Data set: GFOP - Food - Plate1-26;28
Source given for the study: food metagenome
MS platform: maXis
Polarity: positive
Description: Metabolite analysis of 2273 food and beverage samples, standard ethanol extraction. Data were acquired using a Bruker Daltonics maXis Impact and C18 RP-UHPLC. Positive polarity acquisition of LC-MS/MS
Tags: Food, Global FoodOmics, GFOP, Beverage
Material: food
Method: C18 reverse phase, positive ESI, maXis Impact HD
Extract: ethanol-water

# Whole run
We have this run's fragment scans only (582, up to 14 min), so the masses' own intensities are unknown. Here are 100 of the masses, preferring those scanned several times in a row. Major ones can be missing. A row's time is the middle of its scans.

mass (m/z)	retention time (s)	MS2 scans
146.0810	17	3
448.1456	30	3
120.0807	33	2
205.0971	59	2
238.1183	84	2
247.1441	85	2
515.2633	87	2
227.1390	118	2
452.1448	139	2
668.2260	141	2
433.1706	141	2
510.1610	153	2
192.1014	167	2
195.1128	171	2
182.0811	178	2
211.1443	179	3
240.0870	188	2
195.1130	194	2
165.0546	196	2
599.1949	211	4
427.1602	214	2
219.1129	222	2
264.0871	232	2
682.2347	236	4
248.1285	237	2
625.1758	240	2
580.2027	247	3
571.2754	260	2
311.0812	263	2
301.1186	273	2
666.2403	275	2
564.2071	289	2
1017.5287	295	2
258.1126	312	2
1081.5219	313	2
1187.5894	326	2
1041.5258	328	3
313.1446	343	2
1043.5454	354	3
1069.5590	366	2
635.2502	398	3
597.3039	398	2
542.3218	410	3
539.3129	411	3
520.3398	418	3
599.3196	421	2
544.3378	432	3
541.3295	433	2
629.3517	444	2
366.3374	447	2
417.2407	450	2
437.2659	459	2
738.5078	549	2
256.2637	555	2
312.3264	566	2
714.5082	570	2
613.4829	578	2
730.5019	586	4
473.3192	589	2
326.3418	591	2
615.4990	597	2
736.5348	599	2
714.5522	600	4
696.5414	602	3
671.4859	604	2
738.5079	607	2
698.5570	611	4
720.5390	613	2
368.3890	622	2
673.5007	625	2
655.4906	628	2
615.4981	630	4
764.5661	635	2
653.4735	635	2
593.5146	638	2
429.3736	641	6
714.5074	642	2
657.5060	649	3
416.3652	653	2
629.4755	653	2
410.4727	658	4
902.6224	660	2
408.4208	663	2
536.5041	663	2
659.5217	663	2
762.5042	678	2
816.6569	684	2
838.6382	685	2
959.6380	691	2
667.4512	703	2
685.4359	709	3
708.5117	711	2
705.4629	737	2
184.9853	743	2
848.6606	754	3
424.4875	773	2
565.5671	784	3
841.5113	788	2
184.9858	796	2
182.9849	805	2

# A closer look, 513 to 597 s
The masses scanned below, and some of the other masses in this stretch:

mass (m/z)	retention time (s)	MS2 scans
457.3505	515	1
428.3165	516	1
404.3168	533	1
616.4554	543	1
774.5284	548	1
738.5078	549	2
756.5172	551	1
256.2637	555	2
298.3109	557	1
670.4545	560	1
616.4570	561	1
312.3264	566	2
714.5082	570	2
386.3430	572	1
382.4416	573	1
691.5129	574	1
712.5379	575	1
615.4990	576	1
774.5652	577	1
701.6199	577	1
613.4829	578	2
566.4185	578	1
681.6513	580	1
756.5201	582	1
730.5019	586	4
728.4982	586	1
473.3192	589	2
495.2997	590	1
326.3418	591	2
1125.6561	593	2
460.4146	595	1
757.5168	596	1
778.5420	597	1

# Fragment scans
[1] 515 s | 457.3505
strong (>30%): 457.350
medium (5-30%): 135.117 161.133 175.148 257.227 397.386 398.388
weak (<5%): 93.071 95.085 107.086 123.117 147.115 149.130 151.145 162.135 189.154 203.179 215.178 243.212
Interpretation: The ion is C24H50NaO6+. Another ion of the same compound would help confirm this.

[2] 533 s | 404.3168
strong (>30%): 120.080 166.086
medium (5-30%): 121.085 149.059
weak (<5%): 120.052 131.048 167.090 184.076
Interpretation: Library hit: Phe-C16:0; C25H41NO3; [M+H]+; CCCCCCCCCCCCCCCC(=O)NC(Cc1ccccc1)C(=O)O. The isomer FA 16:0 amide of phenylalanine fits about as well.
Peak formulas, by exact mass:
- 120.080 = C8H10N+
- 131.048 = C9H7O+
- 149.059 = C9H9O2+
- 166.086 = C9H12NO2+

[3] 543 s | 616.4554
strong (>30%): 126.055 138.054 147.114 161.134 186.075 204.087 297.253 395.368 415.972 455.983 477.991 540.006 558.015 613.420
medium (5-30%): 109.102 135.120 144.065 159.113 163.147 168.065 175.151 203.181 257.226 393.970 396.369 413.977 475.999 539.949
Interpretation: Ion formula probably C37H62NO6+. This scan alone may not settle the call. Some main peaks are unassigned, so the spectrum may be mixed.

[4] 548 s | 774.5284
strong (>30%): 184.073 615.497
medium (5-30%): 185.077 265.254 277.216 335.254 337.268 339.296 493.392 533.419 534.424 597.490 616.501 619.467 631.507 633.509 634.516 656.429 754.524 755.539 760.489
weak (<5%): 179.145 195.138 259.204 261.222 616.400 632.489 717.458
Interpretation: Ion formula probably C41H77NO10P+. (p = 0.77).
Peak formulas, by exact mass:
- 184.073 = C5H15NO4P+
- 195.138 = C12H19O2+
- 261.222 = C18H29O+
- 277.216 = C18H29O2+
- 533.419 = C33H57O5+
- 615.497 = C39H67O5+
- 631.507 = C36H72O6P+
- 632.489 = C38H66NO6+
- 633.509 = C39H69O6+
- 634.516 = C35H73NO6P+
- 656.429 = C35H63NO8P+

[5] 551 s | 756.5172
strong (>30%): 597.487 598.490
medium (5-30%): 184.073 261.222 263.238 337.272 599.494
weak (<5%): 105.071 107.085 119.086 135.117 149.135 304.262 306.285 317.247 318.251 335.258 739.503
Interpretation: Tentatively the lipid PE 36:4;O (C41H74NO9P, [M+H]+). (p = 0.61).
Peak formulas, by exact mass:
- 184.073 = C5H15NO4P+
- 261.222 = C18H29O+
- 263.238 = C18H31O+
- 317.247 = C21H33O2+
- 337.272 = C21H37O3+

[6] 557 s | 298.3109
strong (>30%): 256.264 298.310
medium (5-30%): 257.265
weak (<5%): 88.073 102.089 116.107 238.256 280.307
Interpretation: Ion C19H40NO+, likely [M+H]+ of C19H39NO; structure open. (p = 0.92). Likely class: Fatty Acyls. This scan alone may not settle the call.
Peak formulas, by exact mass:
- 116.107 = C6H14NO+
- 256.264 = C16H34NO+ loss of C3H6
- 298.310 = C19H40NO+ (precursor)

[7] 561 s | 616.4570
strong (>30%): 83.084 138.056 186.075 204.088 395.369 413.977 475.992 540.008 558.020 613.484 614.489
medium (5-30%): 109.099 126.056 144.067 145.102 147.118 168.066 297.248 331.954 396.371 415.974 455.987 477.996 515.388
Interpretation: Ion formula probably C37H62NO6+. This scan alone may not settle the call. Some main peaks are unassigned, so the spectrum may be mixed.

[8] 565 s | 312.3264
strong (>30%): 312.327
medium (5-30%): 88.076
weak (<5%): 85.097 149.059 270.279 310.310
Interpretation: Ion C20H42NO+, likely [M+H]+ of C20H41NO; structure open. (p = 0.85).
Ranked candidates for C20H41NO [M+H]+:
- 4-hexadecylmorpholine, CCCCCCCCCCCCCCCCN1CCOCC1, p=15%
- something else, p=85%
Peak formulas, by exact mass:
- 88.076 = C4H10NO+
- 270.279 = C17H36NO+ loss of C3H6
- 312.327 = C20H42NO+ (precursor)

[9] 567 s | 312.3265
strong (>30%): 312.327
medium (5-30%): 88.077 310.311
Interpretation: The ion is C20H42NO+.

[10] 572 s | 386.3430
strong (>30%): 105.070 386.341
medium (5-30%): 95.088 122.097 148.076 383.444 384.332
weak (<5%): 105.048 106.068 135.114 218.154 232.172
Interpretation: Tentatively the lipid FA 18:1 amide of phenethylamine (C26H43NO, [M+H]+). (p = 0.51).
Peak formulas, by exact mass:
- 105.070 = C8H9+
- 122.097 = C8H12N+
- 148.076 = C9H10NO+
- 386.341 = C26H44NO+ (precursor)

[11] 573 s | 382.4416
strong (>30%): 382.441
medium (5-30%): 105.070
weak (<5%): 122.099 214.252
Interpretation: Ion formula probably C26H56N+. This scan alone may not settle the call.

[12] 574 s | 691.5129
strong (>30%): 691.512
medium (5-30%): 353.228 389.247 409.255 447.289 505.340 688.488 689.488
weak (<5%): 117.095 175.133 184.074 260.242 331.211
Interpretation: Ion formula probably C39H72NaO8+. This scan alone may not settle the call.

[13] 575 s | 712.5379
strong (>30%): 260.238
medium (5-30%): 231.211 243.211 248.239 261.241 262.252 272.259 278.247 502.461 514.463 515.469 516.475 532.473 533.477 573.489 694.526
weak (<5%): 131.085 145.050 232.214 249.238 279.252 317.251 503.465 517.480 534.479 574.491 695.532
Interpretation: The ion is C40H74NO9+.

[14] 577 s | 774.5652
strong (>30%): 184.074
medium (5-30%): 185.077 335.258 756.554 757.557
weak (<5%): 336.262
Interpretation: Tentatively the lipid PC 34:2;O (C42H80NO9P, [M+H]+). (p = 0.79).
Peak formulas, by exact mass:
- 184.074 = C5H15NO4P+
- 335.258 = C21H35O3+
- 756.554 = C42H79NO8P+ loss of H2O

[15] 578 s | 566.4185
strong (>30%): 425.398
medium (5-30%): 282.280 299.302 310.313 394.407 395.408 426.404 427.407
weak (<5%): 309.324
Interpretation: Ion formula probably C34H57NNaO4+. Another ion of the same compound would help confirm this. (p = 0.74).
Peak formulas, by exact mass:
- 282.280 = C18H36NO+
- 425.398 = C27H53O3+

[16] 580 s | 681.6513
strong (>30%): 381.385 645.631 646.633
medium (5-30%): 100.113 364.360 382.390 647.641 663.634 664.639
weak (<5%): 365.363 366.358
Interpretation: Tentatively CCCCCCC(O)CCCCCCCCCCC(=O)NCCCCCCNC(=O)CCCCCCCCCCC(O)CCCCCC or a related isomer (C42H84N2O4, [M+H]+). (p = 0.51). Likely class: Fatty Acyls.
Peak formulas, by exact mass:
- 100.113 = C6H14N+
- 381.385 = C24H49N2O+
- 645.631 = C42H81N2O2+ loss of 2 H2O

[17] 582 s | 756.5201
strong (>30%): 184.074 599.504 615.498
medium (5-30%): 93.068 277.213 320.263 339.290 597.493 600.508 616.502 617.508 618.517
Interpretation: Ion formula probably C41H75NO9P+. (p = 0.89). Likely class: Glycerophospholipids.
Peak formulas, by exact mass:
- 184.074 = C5H15NO4P+
- 339.290 = C21H39O3+
- 599.504 = C39H67O4+
- 615.498 = C39H67O5+

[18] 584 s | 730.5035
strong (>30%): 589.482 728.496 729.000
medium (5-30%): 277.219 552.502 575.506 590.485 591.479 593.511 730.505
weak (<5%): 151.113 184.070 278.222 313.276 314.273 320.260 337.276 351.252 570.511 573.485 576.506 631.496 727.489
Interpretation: Ion formula probably C39H73NO9P+. This scan alone may not settle the call. Some main peaks are unassigned, so the spectrum may be mixed.

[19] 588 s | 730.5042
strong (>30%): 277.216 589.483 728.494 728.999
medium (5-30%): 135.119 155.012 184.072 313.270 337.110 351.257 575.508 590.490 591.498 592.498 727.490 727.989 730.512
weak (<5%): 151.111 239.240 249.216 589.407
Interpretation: Ion formula probably C39H73NO9P+. This scan alone may not settle the call. Some main peaks are unassigned, so the spectrum may be mixed.

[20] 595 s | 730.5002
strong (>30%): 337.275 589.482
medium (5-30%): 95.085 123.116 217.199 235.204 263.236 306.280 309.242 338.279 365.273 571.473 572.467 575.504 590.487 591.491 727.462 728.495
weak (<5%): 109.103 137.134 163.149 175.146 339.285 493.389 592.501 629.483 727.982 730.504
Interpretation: Ion C39H73NO9P+, likely [M+H]+ of C39H72NO9P; structure open. (p = 0.73).
Peak formulas, by exact mass:
- 95.085 = C7H11+
- 123.116 = C9H15+
- 235.204 = C16H27O+
- 309.242 = C19H33O3+
- 337.275 = C24H35N+•
- 493.389 = C30H53O5+
- 571.473 = C37H63O4+
- 572.467 = C36H62NO4+
- 575.504 = C37H67O4+
- 589.482 = C37H65O5+
- 591.491 = C37H68O3P+
- 730.504 = C39H73NO9P+ (precursor)

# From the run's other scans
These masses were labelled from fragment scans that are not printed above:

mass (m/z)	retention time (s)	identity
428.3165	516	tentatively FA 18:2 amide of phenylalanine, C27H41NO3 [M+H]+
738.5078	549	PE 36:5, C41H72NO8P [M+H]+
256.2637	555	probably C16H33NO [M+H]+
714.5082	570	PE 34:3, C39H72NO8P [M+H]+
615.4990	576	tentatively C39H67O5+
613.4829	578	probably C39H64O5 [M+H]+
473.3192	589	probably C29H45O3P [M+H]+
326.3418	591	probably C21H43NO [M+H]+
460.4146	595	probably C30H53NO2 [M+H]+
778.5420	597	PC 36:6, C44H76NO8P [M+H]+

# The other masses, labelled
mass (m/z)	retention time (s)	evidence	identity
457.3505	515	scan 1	probably C24H50NaO6+
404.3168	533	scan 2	putatively Phe-C16:0 or an isomer, C25H41NO3 [M+H]+
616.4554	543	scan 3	tentatively C37H62NO6+ (the spectrum may be mixed)
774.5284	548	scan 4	tentatively C41H77NO10P+
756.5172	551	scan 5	tentatively PE 36:4;O, C41H74NO9P [M+H]+
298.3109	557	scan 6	probably C19H39NO [M+H]+
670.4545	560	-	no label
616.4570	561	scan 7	tentatively C37H62NO6+ (the spectrum may be mixed)
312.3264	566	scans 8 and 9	probably C20H41NO [M+H]+
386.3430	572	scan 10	tentatively FA 18:1 amide of phenethylamine, C26H43NO [M+H]+
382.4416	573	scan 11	tentatively C26H56N+
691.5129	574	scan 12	tentatively C39H72NaO8+
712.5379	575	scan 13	probably C40H74NO9+
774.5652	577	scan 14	tentatively PC 34:2;O, C42H80NO9P [M+H]+
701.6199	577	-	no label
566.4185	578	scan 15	tentatively C34H57NNaO4+
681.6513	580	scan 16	tentatively CCCCCCC(O)CCCCCCCCCCC(=O)NCCCCCCNC(=O)CCCCCCCCCCC(O)CCCCCC or an isomer, C42H84N2O4 [M+H]+, usually a lab contaminant
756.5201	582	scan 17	tentatively C41H75NO9P+
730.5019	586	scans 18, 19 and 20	probably C39H72NO9P [M+H]+
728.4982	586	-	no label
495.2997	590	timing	probably [M+Na]+ of the molecule that gives 473.3192 (C29H45O3P)
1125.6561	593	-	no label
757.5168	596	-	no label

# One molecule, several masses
- At 589 s, 2 masses probably come from one molecule, C29H45O3P: 473.3192 [M+H]+ and 495.2997 [M+Na]+.